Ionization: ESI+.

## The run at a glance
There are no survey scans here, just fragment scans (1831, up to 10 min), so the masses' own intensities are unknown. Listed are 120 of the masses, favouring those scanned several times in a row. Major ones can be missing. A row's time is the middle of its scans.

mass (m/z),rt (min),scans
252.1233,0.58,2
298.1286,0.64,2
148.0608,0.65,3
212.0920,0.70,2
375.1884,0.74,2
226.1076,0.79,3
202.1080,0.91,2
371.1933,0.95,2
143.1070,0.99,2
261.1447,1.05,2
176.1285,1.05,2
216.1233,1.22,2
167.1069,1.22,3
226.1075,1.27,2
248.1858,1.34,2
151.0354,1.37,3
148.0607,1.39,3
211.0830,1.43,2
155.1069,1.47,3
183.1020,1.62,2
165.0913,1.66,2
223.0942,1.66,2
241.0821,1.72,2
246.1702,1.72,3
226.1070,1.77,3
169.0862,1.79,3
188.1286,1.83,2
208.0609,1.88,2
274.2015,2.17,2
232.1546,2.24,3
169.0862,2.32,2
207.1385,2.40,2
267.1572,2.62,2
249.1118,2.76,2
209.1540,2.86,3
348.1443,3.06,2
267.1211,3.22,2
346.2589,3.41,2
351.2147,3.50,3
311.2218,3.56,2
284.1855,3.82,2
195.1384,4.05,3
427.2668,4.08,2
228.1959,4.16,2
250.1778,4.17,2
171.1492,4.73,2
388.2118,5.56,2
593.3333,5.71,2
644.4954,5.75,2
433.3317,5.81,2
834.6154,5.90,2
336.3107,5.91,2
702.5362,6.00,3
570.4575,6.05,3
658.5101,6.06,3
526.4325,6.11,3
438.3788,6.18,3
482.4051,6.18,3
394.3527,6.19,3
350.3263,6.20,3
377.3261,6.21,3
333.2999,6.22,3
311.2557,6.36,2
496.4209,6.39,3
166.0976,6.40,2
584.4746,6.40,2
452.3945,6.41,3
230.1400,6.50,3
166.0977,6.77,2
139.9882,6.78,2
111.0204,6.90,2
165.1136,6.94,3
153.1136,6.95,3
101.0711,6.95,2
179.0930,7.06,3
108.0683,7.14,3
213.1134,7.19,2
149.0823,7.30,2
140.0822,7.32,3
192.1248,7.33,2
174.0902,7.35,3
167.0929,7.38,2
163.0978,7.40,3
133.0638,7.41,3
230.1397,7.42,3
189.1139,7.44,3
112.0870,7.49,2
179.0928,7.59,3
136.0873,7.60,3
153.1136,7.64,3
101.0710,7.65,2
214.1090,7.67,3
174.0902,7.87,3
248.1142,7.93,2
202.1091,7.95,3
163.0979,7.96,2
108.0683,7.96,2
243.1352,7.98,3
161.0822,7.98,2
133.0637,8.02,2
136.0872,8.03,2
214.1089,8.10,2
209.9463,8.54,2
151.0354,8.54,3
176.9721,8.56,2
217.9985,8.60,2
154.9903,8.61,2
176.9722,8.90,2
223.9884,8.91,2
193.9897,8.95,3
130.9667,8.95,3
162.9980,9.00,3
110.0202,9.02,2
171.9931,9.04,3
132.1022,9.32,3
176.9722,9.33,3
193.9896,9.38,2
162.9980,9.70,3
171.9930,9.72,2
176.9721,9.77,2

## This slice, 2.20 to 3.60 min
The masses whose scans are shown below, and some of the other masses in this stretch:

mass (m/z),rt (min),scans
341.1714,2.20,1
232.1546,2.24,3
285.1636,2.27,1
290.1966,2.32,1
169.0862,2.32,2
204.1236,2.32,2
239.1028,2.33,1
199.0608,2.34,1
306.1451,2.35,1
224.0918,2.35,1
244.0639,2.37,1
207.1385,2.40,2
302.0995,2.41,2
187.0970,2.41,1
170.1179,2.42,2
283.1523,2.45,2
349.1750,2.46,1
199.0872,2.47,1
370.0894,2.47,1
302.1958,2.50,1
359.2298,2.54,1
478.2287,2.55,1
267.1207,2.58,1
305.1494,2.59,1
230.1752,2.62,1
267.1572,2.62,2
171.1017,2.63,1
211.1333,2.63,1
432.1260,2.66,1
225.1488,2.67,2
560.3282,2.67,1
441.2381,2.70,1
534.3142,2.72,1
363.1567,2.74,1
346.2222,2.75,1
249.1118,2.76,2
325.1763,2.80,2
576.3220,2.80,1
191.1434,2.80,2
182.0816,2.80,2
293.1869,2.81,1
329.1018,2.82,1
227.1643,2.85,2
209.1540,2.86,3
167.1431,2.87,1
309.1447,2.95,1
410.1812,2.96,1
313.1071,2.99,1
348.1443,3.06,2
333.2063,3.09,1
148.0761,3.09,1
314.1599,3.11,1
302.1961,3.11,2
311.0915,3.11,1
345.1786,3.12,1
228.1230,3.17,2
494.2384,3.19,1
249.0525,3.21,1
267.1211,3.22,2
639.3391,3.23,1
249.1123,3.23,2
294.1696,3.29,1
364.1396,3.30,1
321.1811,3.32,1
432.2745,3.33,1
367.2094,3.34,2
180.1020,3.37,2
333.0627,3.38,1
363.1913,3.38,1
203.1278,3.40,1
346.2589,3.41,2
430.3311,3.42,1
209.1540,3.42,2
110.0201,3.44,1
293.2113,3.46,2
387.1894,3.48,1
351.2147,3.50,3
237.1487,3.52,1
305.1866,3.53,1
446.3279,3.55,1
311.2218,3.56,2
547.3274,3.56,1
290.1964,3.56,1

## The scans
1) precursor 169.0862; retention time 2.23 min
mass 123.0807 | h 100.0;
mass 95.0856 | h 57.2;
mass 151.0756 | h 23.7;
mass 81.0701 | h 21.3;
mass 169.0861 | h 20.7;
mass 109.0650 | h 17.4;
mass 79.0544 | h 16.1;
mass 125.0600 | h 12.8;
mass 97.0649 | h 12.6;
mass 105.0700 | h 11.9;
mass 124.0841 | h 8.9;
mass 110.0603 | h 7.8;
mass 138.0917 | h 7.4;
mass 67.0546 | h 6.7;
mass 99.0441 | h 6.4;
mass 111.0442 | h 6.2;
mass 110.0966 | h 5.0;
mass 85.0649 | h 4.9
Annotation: The ion is C9H13O3+.
Assigned peaks: 169.0861: precursor; 151.0756: C9H11O2+ loss of H2O; 125.0600: C7H9O2+ loss of C2H4O; 123.0807: C8H11O+ loss of CH2O2; 111.0442: C6H7O2+ loss of C3H6O; 109.0650: C7H9O+ loss of C2H4O2; 105.0700: C8H9+ loss of CH2O2 + H2O; 99.0441: C5H7O2+ loss of C4H6O; 97.0649: C6H9O+ loss of C3H4O2; 95.0856: C7H11+ loss of C2H2O3; 85.0649: C5H9O+ loss of C4H4O2; 81.0701: C6H9+ loss of C3H4O3; 79.0544: C6H7+ loss of C3H6O3; 67.0546: C5H7+

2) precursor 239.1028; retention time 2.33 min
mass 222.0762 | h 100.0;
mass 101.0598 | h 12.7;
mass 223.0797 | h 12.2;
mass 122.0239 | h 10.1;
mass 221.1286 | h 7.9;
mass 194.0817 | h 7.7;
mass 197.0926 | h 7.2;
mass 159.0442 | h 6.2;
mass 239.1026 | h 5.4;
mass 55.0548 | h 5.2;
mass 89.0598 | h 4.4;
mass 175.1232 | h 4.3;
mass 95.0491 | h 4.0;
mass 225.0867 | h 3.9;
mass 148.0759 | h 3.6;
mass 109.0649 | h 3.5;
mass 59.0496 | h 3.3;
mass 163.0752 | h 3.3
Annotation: The ion is C11H15N2O4+.
Assigned peaks: 239.1026: precursor; 222.0762: C11H12NO4+ loss of NH3; 197.0926: C9H13N2O3+ loss of C2H2O; 194.0817: C10H12NO3+ loss of CH3NO; 159.0442: C10H7O2+; 122.0239: C6H4NO2+; 101.0598: C5H9O2+; 95.0491: C6H7O+; 89.0598: C4H9O2+; 55.0548: C4H7+

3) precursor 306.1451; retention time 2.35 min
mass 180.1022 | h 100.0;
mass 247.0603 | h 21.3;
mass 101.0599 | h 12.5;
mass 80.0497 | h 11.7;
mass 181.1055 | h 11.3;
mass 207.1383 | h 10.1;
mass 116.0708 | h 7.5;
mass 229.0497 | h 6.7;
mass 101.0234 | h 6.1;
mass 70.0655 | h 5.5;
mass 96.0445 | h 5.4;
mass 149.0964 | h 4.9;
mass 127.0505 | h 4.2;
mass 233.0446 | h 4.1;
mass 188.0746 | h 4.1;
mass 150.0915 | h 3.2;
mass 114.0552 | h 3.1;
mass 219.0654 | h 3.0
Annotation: Best ion formula, uncertain: C15H20N3O4+.
Assigned peaks: 207.1383: C13H19O2+ loss of C2HN3O2; 180.1022: C10H14NO2+; 149.0964: C10H13O+; 127.0505: C5H7N2O2+; 116.0708: C5H10NO2+; 101.0599: C5H9O2+; 101.0234: C4H5O3+; 96.0445: C5H6NO+; 80.0497: C5H6N+; 70.0655: C4H8N+
Possible structures for C15H19N3O4 [M+H]+ (probability): Cc1cn(C2CC(Cn3cccc3)C(CO)O2)c(=O)[nH]c1=O (in silico) 0.12; not listed 0.88

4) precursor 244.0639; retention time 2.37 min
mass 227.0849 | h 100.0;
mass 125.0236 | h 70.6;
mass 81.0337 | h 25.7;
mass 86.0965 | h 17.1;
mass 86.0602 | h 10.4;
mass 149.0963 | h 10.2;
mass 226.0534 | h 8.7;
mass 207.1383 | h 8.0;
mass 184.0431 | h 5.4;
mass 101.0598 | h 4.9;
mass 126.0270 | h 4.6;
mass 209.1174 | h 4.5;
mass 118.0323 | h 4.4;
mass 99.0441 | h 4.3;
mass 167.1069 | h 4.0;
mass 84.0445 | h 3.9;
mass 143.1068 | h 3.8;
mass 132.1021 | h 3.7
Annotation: Small ions: 149.0963 C10H13O+, 125.0236 C6H5O3+, 86.0965 C5H12N+, 86.0602 C4H8NO+, 81.0337 C5H5O+.

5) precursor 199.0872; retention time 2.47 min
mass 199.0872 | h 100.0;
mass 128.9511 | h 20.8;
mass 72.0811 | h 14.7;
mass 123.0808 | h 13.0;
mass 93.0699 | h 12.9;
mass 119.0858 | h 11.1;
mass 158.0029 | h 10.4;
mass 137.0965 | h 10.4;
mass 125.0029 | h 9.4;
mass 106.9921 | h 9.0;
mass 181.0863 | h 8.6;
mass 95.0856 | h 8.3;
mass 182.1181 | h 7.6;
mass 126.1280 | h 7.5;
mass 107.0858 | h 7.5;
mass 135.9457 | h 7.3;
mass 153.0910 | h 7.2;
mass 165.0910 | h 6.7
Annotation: Small ions: 137.0965 C9H13O+, 123.0808 C8H11O+, 119.0858 C9H11+, 107.0858 C8H11+, 95.0856 C7H11+, 93.0699 C7H9+.

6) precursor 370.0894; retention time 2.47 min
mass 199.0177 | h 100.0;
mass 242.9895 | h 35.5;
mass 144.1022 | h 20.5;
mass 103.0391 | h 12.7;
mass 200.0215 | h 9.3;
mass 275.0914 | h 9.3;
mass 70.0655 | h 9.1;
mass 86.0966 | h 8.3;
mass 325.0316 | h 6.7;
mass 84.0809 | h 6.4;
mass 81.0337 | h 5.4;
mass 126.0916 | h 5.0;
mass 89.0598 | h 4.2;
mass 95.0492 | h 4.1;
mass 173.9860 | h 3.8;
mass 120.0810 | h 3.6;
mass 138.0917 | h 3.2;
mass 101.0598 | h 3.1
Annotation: Candidate ion formulas, none certain: C15H20N3O4S2+, score 0.61; C12H21NO10P+, score 0.19; C17H17NNaO7+, score 0.17. Top candidate: [M+H]+ of C15H19N3O4S2. Assuming C15H20N3O4S2+: assigned ions: 325.0316 C13H13N2O4S2+, 242.9895 C8H7N2O3S2+, 144.1022 C7H14NO2+, 126.0916 C7H12NO+, 103.0391 C4H7O3+, 95.0492 C6H7O+, 86.0966 C5H12N+, 84.0809 C5H10N+, 81.0337 C5H5O+, 70.0655 C4H8N+.

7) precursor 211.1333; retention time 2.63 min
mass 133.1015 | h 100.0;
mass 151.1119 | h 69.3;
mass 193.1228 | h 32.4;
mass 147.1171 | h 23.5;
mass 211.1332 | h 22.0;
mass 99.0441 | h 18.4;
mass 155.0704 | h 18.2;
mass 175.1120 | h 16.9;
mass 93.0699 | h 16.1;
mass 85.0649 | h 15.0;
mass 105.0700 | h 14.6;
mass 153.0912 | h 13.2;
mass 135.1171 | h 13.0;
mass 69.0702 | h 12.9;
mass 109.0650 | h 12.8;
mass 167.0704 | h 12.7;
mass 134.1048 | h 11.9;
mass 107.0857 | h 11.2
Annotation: [M+H]+ of C12H18O3. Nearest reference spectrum Jasmonic acid, CCC=CCC1C(=O)CCC1CC(=O)O; the fit is partial, so an isomer is as likely. (Fatty Acyls).
Assigned peaks: 211.1332: precursor; 193.1228: C12H17O2+ loss of H2O; 175.1120: C12H15O+ loss of 2 H2O; 155.0704: C8H11O3+ loss of C4H8; 151.1119: C10H15O+ loss of C2H4O2; 147.1171: C11H15+ loss of CH2O2 + H2O; 133.1015: C10H13+ loss of C2H6O3; 109.0650: C7H9O+; 107.0857: C8H11+; 105.0700: C8H9+; 93.0699: C7H9+; 85.0649: C5H9O+; 69.0702: C5H9+

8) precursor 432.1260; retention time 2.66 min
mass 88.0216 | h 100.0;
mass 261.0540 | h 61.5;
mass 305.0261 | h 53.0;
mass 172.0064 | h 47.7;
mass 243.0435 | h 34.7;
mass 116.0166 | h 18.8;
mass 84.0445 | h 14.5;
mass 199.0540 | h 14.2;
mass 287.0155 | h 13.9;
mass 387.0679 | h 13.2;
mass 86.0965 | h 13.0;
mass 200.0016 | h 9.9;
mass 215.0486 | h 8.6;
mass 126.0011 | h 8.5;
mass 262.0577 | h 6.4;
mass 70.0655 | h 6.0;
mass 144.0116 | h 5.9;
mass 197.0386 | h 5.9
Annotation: Best ion formula, uncertain: C17H26N3O6S2+.
Assigned peaks: 387.0679: C15H19N2O6S2+ loss of C2H7N; 305.0261: C10H13N2O5S2+; 287.0155: C10H11N2O4S2+; 261.0540: C9H13N2O5S+; 243.0435: C9H11N2O4S+; 200.0016: C7H6NO4S+; 172.0064: C6H6NO3S+; 144.0116: C5H6NO2S+; 126.0011: C5H4NOS+; 116.0166: C4H6NOS+; 88.0216: C3H6NS+; 86.0965: C5H12N+; 84.0445: C4H6NO+; 70.0655: C4H8N+

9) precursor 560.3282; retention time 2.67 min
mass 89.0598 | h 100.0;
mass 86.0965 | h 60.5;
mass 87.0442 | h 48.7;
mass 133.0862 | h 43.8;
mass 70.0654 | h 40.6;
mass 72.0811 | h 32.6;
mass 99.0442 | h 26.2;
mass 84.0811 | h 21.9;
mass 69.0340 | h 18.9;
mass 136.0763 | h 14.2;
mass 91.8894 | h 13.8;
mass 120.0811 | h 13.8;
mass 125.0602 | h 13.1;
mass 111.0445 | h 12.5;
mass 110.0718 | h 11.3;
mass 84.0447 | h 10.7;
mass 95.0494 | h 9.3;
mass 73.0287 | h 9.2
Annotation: The ion is C24H50NO13+. This scan alone may not settle the call.
Assigned peaks: 133.0862: C6H13O3+; 125.0602: C7H9O2+; 111.0445: C6H7O2+; 99.0442: C5H7O2+; 95.0494: C6H7O+; 89.0598: C4H9O2+; 87.0442: C4H7O2+; 73.0287: C3H5O2+; 69.0340: C4H5O+

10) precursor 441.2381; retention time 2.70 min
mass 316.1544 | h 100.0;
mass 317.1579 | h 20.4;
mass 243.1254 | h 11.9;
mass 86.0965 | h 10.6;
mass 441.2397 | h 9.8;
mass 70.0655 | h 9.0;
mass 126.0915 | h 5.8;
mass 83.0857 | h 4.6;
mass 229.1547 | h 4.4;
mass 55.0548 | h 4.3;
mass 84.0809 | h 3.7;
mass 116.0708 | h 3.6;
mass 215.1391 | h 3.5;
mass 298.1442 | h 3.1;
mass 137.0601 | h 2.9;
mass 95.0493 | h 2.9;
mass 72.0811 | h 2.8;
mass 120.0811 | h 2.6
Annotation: Candidate ion formulas, none certain: C25H33N2O5+, score 0.57. Assuming C25H33N2O5+: assigned product ions: 316.1544 C18H22NO4+, 229.1547 C11H21N2O3+, 126.0915 C7H12NO+, 86.0965 C5H12N+, 83.0857 C6H11+, 70.0655 C4H8N+, 55.0548 C4H7+.

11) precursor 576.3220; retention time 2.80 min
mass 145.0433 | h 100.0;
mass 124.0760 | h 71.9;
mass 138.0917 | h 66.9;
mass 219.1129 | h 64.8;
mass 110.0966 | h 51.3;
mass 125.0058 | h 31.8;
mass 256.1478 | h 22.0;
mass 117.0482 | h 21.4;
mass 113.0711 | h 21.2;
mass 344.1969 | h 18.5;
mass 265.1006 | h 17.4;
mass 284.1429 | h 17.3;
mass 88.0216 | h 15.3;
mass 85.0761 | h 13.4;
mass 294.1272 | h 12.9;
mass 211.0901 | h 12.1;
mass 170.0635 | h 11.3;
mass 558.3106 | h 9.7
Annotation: Ion C29H46N5O5S+, likely [M+H]+ of C29H45N5O5S; structure open. Likely class: Carboxylic acids and derivatives.
Assigned peaks: 558.3106: C29H44N5O4S+ loss of H2O; 256.1478: C12H22N3OS+; 219.1129: C12H15N2O2+; 211.0901: C10H15N2OS+; 170.0635: C8H12NOS+; 145.0433: C5H9N2OS+; 138.0917: C8H12NO+; 125.0058: C6H5OS+; 124.0760: C7H10NO+; 117.0482: C4H9N2S+; 113.0711: C5H9N2O+; 110.0966: C7H12N+; 88.0216: C3H6NS+; 85.0761: C4H9N2+

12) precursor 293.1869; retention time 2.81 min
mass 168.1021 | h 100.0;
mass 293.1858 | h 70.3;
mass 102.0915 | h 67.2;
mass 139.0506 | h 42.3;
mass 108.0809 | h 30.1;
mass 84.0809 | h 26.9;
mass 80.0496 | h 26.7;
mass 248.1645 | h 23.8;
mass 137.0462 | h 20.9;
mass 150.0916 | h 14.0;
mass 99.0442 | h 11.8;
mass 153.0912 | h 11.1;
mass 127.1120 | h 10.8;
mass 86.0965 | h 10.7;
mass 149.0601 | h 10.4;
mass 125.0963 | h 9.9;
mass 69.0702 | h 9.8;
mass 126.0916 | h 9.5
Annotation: Neutral losses: CH3NO to 248.1645. Candidate ion formulas, none certain: C16H25N2O3+, score 0.74. Top candidate: [M+H]+ of C16H24N2O3. Assuming C16H25N2O3+: fragment formulas: 248.1645 C15H22NO2+, 168.1021 C9H14NO2+, 153.0912 C9H13O2+, 150.0916 C9H12NO+, 149.0601 C9H9O2+, 139.0506 C6H7N2O2+, 127.1120 C8H15O+, 126.0916 C7H12NO+, 125.0963 C8H13O+, 108.0809 C7H10N+, 102.0915 C5H12NO+, 99.0442 C5H7O2+, 86.0965 C5H12N+, 84.0809 C5H10N+, 80.0496 C5H6N+, 69.0702 C5H9+.

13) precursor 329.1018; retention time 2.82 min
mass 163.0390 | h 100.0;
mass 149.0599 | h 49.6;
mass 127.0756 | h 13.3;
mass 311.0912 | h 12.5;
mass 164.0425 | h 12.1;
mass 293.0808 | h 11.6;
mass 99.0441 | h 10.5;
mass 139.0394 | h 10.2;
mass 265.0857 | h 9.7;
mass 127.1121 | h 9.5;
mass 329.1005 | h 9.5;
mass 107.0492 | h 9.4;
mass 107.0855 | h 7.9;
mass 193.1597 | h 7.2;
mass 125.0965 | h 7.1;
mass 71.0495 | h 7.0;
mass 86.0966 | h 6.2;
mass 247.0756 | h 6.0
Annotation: The ion is C18H17O6+.
Assigned peaks: 329.1005: precursor; 311.0912: C18H15O5+ loss of H2O; 293.0808: C18H13O4+ loss of 2 H2O; 265.0857: C17H13O3+ loss of CH2O2 + H2O; 247.0756: C17H11O2+; 163.0390: C9H7O3+; 149.0599: C9H9O2+; 139.0394: C7H7O3+; 127.0756: C7H11O2+; 107.0855: C8H11+; 107.0492: C7H7O+; 99.0441: C5H7O2+; 71.0495: C4H7O+

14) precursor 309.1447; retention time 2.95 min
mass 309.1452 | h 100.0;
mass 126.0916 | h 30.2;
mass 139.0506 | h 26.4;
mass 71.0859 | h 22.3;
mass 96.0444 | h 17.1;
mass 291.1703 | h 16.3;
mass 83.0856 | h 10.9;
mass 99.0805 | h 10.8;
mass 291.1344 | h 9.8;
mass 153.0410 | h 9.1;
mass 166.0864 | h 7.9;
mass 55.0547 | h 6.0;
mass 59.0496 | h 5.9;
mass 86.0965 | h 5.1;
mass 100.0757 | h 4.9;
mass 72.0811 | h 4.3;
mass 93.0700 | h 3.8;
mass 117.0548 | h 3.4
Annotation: Best ion formula, uncertain: C15H21N2O5+.
Assigned peaks: 309.1452: precursor; 291.1344: C15H19N2O4+ loss of H2O; 166.0864: C9H12NO2+; 139.0506: C6H7N2O2+; 126.0916: C7H12NO+; 117.0548: C5H9O3+; 100.0757: C5H10NO+; 99.0805: C6H11O+; 96.0444: C5H6NO+; 93.0700: C7H9+; 86.0965: C5H12N+; 83.0856: C6H11+; 72.0811: C4H10N+; 71.0859: C5H11+; 59.0496: C3H7O+; 55.0547: C4H7+

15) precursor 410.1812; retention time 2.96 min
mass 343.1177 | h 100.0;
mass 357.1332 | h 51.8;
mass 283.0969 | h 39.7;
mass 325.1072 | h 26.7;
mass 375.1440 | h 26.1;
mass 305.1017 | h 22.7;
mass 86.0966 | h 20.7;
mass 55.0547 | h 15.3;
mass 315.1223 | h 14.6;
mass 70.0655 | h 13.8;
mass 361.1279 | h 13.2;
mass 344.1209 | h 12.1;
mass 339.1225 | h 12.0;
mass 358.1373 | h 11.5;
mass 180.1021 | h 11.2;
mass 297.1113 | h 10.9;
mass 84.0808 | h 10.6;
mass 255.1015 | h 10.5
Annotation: The ion is C20H28NO8+.
Assigned peaks: 375.1440: C20H23O7+ loss of H2O + NH3; 361.1279: C19H21O7+; 357.1332: C20H21O6+ loss of 2 H2O + NH3; 343.1177: C19H19O6+; 339.1225: C20H19O5+; 325.1072: C19H17O5+; 315.1223: C18H19O5+; 305.1017: C16H17O6+; 283.0969: C17H15O4+; 180.1021: C10H14NO2+; 55.0547: C4H7+

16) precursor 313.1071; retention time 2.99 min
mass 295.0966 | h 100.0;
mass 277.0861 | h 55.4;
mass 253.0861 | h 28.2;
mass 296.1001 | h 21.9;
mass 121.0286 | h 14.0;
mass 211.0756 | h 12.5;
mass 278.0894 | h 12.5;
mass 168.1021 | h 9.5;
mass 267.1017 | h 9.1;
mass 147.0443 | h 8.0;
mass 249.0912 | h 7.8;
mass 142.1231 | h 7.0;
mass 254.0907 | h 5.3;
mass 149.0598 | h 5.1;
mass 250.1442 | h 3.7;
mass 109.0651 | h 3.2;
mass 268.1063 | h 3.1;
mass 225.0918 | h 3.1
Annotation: Ion C18H17O5+, likely [M+H]+ of C18H16O5; structure open.
Assigned peaks: 295.0966: C18H15O4+ loss of H2O; 277.0861: C18H13O3+ loss of 2 H2O; 267.1017: C17H15O3+ loss of CH2O2; 253.0861: C16H13O3+ loss of C2H4O2; 249.0912: C17H13O2+ loss of CH2O2 + H2O; 211.0756: C14H11O2+; 149.0598: C9H9O2+; 147.0443: C9H7O2+; 121.0286: C7H5O2+

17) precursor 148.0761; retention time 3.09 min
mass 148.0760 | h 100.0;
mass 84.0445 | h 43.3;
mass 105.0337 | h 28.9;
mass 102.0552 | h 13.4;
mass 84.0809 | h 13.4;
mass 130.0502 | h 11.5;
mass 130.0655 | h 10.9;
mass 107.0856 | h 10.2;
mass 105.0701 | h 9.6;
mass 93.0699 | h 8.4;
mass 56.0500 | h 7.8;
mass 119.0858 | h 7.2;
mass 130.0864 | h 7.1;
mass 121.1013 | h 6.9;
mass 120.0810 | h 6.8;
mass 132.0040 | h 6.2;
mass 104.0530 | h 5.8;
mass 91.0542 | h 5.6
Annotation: Best ion formula, uncertain: C9H10NO+.
Assigned peaks: 148.0760: precursor; 130.0655: C9H8N+ loss of H2O; 120.0810: C8H10N+ loss of CO; 105.0701: C8H9+ loss of HNCO; 105.0337: C7H5O+ loss of C2H5N; 93.0699: C7H9+ loss of C2HNO; 91.0542: C7H7+ loss of C2H3NO; 84.0445: C4H6NO+ loss of C5H4; 56.0500: C3H6N+ loss of C6H4O

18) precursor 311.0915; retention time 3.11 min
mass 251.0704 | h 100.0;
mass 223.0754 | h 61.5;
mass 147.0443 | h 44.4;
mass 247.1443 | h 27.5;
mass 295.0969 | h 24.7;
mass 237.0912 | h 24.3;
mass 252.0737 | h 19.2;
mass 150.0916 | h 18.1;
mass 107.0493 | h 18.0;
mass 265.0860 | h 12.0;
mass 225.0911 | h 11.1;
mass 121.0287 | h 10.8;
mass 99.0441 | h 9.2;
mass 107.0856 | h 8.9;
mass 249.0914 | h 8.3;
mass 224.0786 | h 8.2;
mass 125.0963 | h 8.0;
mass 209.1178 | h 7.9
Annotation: The ion is C18H15O5+.
Assigned peaks: 265.0860: C17H13O3+ loss of CH2O2; 251.0704: C16H11O3+ loss of C2H4O2; 249.0914: C17H13O2+ loss of CH2O3; 237.0912: C16H13O2+ loss of C2H2O3; 225.0911: C15H13O2+ loss of C3H2O3; 223.0754: C15H11O2+ loss of C3H4O3; 147.0443: C9H7O2+; 121.0287: C7H5O2+; 107.0493: C7H7O+; 99.0441: C5H7O2+

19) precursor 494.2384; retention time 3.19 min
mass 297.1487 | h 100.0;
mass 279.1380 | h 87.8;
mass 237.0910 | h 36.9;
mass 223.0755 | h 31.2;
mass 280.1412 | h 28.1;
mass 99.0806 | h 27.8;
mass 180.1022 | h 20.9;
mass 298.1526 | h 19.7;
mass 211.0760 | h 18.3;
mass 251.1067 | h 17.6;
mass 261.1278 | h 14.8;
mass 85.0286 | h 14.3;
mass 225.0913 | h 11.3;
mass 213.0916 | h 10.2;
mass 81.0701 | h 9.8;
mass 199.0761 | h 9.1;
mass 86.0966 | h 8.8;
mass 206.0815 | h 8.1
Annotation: The ion is C25H36NO9+.
Assigned peaks: 297.1487: C19H21O3+; 261.1278: C19H17O+; 251.1067: C17H15O2+; 237.0910: C16H13O2+; 225.0913: C15H13O2+; 223.0755: C15H11O2+; 213.0916: C14H13O2+; 211.0760: C14H11O2+; 206.0815: C11H12NO3+; 199.0761: C13H11O2+; 180.1022: C10H14NO2+; 99.0806: C6H11O+; 85.0286: C4H5O2+; 81.0701: C6H9+

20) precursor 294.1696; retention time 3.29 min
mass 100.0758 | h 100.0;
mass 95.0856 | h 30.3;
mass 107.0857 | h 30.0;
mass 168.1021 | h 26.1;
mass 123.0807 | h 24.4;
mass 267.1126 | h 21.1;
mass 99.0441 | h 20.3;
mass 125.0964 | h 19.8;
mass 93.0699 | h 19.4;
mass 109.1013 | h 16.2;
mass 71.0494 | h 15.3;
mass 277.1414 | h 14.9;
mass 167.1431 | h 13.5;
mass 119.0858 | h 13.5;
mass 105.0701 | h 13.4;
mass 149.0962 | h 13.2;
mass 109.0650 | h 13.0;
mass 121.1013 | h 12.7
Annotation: Best ion formula, uncertain: C16H24NO4+.
Assigned peaks: 168.1021: C9H14NO2+; 167.1431: C11H19O+; 149.0962: C10H13O+; 125.0964: C8H13O+; 123.0807: C8H11O+; 121.1013: C9H13+; 119.0858: C9H11+; 109.1013: C8H13+; 109.0650: C7H9O+; 107.0857: C8H11+; 105.0701: C8H9+; 100.0758: C5H10NO+; 99.0441: C5H7O2+; 95.0856: C7H11+; 93.0699: C7H9+; 71.0494: C4H7O+

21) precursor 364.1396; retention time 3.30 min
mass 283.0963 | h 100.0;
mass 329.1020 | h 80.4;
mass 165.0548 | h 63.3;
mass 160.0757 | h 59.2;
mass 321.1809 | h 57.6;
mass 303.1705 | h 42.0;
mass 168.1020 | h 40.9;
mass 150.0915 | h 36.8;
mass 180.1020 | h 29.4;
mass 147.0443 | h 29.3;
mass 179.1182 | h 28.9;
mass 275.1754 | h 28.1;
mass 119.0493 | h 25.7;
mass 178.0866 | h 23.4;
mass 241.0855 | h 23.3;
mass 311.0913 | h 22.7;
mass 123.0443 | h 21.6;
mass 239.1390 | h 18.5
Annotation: Best ion formula, uncertain: C18H22NO7+.
Assigned peaks: 329.1020: C18H17O6+ loss of H2O + NH3; 311.0913: C18H15O5+ loss of 2 H2O + NH3; 283.0963: C17H15O4+; 241.0855: C15H13O3+; 180.1020: C10H14NO2+; 178.0866: C10H12NO2+; 168.1020: C9H14NO2+; 165.0548: C9H9O3+; 160.0757: C10H10NO+; 150.0915: C9H12NO+; 147.0443: C9H7O2+; 123.0443: C7H7O2+; 119.0493: C8H7O+

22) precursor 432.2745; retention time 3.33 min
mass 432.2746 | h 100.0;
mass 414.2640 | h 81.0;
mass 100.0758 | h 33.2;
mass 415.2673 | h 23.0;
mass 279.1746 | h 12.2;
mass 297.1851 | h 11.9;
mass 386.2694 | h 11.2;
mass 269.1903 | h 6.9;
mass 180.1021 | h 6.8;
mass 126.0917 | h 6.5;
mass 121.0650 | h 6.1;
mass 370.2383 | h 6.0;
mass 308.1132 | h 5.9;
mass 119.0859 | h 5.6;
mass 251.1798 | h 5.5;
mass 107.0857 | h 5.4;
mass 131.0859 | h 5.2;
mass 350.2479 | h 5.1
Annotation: The ion is C25H38NO5+.
Assigned peaks: 432.2746: precursor; 414.2640: C25H36NO4+ loss of H2O; 386.2694: C24H36NO3+ loss of CH2O2; 370.2383: C23H32NO3+ loss of C2H6O2; 350.2479: C24H32NO+; 297.1851: C20H25O2+; 269.1903: C19H25O+; 251.1798: C19H23+; 180.1021: C10H14NO2+; 131.0859: C10H11+; 126.0917: C7H12NO+; 121.0650: C8H9O+; 119.0859: C9H11+; 107.0857: C8H11+; 100.0758: C5H10NO+

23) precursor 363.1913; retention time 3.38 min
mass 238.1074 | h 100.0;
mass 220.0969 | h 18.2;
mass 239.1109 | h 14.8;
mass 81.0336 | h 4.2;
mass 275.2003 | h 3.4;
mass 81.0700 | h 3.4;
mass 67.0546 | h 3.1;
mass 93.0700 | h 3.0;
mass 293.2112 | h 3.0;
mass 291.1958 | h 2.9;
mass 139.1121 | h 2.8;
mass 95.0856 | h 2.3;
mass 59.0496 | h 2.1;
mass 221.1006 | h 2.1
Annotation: Best ion formula, uncertain: C19H27N2O5+.
Assigned peaks: 238.1074: C12H16NO4+; 220.0969: C12H14NO3+; 81.0336: C5H5O+
Possible structures for C19H26N2O5 [M+H]+ (probability): O=C(NC1CCCCC1)NC1C2COC(O2)C(Oc2ccccc2)C1O 0.10; not listed 0.90

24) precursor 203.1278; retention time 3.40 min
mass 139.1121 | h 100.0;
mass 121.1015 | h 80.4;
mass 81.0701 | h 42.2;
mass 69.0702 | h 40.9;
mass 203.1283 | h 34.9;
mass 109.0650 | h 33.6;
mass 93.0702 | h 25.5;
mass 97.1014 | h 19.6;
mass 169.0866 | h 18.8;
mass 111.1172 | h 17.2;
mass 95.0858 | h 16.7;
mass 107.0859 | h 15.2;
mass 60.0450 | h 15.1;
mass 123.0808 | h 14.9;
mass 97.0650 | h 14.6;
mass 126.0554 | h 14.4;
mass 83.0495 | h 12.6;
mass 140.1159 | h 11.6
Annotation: Ion C10H19O4+, likely [M+H]+ of C10H18O4; structure open. Likely class: Fatty Acyls.
Assigned peaks: 203.1283: precursor; 169.0866: C9H13O3+; 139.1121: C9H15O+ loss of CH2O2 + H2O; 123.0808: C8H11O+; 121.1015: C9H13+; 111.1172: C8H15+ loss of C2H4O4; 109.0650: C7H9O+; 107.0859: C8H11+; 97.1014: C7H13+; 97.0650: C6H9O+; 95.0858: C7H11+; 93.0702: C7H9+; 83.0495: C5H7O+; 81.0701: C6H9+; 69.0702: C5H9+
Possible structures for C10H18O4 [M+H]+ (probability): Sebacic acid, O=C(O)CCCCCCCCC(=O)O 0.49; not listed 0.51

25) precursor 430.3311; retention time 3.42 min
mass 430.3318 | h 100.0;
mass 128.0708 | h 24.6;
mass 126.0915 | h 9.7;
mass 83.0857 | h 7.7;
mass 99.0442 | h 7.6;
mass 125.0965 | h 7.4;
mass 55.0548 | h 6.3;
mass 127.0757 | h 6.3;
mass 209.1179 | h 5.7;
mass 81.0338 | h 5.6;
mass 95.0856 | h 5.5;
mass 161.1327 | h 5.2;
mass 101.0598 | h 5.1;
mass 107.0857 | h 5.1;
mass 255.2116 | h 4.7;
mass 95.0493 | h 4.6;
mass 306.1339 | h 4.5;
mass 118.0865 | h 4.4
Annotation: Best ion formula, uncertain: C27H44NO3+.
Assigned peaks: 430.3318: precursor; 255.2116: C19H27+; 209.1179: C12H17O3+; 161.1327: C12H17+; 128.0708: C6H10NO2+; 127.0757: C7H11O2+; 126.0915: C7H12NO+; 125.0965: C8H13O+; 118.0865: C5H12NO2+; 107.0857: C8H11+; 101.0598: C5H9O2+; 99.0442: C5H7O2+; 95.0856: C7H11+; 95.0493: C6H7O+; 83.0857: C6H11+; 81.0338: C5H5O+; 55.0548: C4H7+

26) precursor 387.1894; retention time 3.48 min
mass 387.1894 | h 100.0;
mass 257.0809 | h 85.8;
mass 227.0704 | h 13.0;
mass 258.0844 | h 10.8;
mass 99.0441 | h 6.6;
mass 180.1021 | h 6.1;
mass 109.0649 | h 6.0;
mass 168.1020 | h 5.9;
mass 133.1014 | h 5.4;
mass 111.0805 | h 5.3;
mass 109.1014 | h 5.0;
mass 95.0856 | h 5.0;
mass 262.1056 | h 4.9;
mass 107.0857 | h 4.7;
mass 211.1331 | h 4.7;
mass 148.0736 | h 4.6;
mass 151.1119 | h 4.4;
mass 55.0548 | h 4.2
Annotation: Small ions: 151.1119 C10H15O+, 133.1014 C10H13+, 111.0805 C7H11O+, 109.1014 C8H13+, 109.0649 C7H9O+, 107.0857 C8H11+, 99.0441 C5H7O2+, 95.0856 C7H11+.

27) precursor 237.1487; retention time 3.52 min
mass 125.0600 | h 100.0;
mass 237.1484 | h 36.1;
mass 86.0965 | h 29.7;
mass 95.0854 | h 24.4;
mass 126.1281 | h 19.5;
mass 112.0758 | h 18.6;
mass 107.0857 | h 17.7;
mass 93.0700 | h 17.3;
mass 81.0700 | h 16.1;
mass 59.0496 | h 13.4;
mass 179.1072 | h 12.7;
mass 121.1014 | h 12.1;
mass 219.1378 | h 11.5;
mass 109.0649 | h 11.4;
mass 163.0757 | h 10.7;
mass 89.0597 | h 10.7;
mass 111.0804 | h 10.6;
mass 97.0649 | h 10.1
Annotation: Formula only (level 4): ion C14H21O3+; adduct uncertain.
Assigned peaks: 237.1484: precursor; 219.1378: C14H19O2+ loss of H2O; 179.1072: C11H15O2+ loss of C3H6O; 163.0757: C10H11O2+ loss of C4H10O; 125.0600: C7H9O2+; 121.1014: C9H13+; 111.0804: C7H11O+; 109.0649: C7H9O+; 107.0857: C8H11+; 97.0649: C6H9O+; 95.0854: C7H11+; 93.0700: C7H9+; 81.0700: C6H9+; 59.0496: C3H7O+

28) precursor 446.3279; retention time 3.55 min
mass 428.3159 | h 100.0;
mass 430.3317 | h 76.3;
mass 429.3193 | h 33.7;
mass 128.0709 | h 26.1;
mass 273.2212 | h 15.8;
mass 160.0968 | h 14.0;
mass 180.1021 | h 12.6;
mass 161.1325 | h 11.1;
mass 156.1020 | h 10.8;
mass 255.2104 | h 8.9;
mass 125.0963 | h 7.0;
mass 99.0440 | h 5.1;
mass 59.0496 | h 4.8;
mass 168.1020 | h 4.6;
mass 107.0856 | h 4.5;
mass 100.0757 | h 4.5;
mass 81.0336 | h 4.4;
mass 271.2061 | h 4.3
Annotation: The ion is C27H44NO4+. Likely class: Steroids and steroid derivatives.
Assigned peaks: 428.3159: C27H42NO3+ loss of H2O; 273.2212: C19H29O+; 271.2061: C19H27O+; 255.2104: C19H27+; 180.1021: C10H14NO2+; 168.1020: C9H14NO2+; 161.1325: C12H17+; 160.0968: C7H14NO3+; 156.1020: C8H14NO2+; 128.0709: C6H10NO2+; 125.0963: C8H13O+; 107.0856: C8H11+; 100.0757: C5H10NO+; 99.0440: C5H7O2+; 81.0336: C5H5O+; 59.0496: C3H7O+

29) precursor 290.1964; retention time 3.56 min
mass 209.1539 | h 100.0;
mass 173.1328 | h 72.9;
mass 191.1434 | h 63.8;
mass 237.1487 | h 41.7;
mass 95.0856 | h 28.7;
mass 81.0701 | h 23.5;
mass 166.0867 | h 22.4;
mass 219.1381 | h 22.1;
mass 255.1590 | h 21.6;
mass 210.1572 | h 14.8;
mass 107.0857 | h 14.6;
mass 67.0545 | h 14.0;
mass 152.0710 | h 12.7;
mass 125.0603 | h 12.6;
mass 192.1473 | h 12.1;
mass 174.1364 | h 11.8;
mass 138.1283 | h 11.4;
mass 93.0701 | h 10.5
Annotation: Ion C14H28NO5+, likely [M+NH4]+ of C14H24O5; structure open.
Assigned peaks: 255.1590: C14H23O4+ loss of H2O + NH3; 237.1487: C14H21O3+ loss of 2 H2O + NH3; 219.1381: C14H19O2+; 209.1539: C13H21O2+; 191.1434: C13H19O+; 173.1328: C13H17+; 152.0710: C8H10NO2+; 125.0603: C7H9O2+; 107.0857: C8H11+; 95.0856: C7H11+; 93.0701: C7H9+; 81.0701: C6H9+; 67.0545: C5H7+

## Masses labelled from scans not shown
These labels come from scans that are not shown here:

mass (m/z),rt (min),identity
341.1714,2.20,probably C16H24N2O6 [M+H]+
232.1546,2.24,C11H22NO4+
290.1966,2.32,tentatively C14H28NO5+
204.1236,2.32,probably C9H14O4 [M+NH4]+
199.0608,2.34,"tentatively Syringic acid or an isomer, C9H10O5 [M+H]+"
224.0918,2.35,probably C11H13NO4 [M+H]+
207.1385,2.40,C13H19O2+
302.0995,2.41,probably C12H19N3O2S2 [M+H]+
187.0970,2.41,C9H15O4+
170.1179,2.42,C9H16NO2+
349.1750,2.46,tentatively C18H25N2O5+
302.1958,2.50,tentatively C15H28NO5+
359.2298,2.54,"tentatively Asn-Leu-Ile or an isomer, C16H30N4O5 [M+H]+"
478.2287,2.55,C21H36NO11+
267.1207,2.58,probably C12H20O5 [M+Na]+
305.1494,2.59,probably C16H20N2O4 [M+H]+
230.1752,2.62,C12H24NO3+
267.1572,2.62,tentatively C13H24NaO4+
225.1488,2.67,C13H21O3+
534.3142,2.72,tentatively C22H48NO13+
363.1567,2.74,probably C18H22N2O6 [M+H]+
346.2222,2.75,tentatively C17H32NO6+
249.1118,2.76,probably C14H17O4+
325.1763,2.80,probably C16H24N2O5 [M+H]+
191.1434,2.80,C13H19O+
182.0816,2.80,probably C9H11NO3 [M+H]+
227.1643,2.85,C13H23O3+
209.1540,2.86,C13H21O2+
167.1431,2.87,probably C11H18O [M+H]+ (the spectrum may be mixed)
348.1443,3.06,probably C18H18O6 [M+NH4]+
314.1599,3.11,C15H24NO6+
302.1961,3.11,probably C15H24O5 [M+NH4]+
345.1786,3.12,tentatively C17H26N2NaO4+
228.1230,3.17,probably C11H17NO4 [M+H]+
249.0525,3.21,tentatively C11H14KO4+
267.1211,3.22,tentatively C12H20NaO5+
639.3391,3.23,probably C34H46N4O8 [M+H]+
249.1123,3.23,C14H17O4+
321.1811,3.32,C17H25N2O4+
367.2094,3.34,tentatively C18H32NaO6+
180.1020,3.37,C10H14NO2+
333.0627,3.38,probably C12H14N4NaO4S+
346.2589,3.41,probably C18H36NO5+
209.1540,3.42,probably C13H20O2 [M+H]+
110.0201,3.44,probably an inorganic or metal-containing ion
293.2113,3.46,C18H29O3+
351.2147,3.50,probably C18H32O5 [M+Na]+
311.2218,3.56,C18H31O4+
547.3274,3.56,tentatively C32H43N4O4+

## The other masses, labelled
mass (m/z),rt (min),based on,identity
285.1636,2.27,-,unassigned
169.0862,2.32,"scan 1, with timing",probably [M+H-H2O]+ of the molecule that gives 204.1236 (C9H14O4)
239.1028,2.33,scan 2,C11H15N2O4+
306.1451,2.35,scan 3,tentatively C15H20N3O4+
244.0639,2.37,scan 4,unassigned
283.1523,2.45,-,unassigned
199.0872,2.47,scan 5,unassigned
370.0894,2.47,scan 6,unassigned
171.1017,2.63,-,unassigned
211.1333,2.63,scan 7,"tentatively Jasmonic acid or an isomer, C12H18O3 [M+H]+"
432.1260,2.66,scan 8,tentatively C17H26N3O6S2+
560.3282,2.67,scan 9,probably C24H50NO13+
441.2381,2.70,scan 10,unassigned
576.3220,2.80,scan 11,probably C29H45N5O5S [M+H]+
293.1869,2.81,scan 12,unassigned
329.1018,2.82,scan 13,C18H17O6+
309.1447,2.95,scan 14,tentatively C15H21N2O5+
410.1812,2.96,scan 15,C20H28NO8+
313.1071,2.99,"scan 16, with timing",probably [M+H-H2O]+ of the molecule that gives 348.1443 (C18H18O6)
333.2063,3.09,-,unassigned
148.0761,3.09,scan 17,tentatively C9H10NO+
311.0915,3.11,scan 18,C18H15O5+
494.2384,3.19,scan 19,C25H36NO9+
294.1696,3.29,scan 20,tentatively C16H24NO4+
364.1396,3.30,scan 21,tentatively C18H22NO7+
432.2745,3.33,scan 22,C25H38NO5+
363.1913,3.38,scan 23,tentatively C19H27N2O5+
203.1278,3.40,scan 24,probably C10H18O4 [M+H]+
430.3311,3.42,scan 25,tentatively C27H44NO3+
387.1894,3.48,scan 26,unassigned
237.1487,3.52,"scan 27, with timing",probably [M+H-2H2O]+ of the molecule that gives 290.1964 (C14H24O5)
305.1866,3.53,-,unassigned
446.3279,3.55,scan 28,C27H44NO4+
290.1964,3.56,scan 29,probably C14H24O5 [M+NH4]+

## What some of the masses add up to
- At 2.32 min, 2 masses probably come from one molecule, C9H14O4: 204.1236 [M+NH4]+ and 169.0862 [M+H-H2O]+.
- At 3.06 min, 2 masses probably come from one molecule, C18H18O6: 348.1443 [M+NH4]+ and 313.1071 [M+H-H2O]+.
- At 3.56 min, 2 masses probably come from one molecule, C14H24O5: 290.1964 [M+NH4]+ and 237.1487 [M+H-2H2O]+.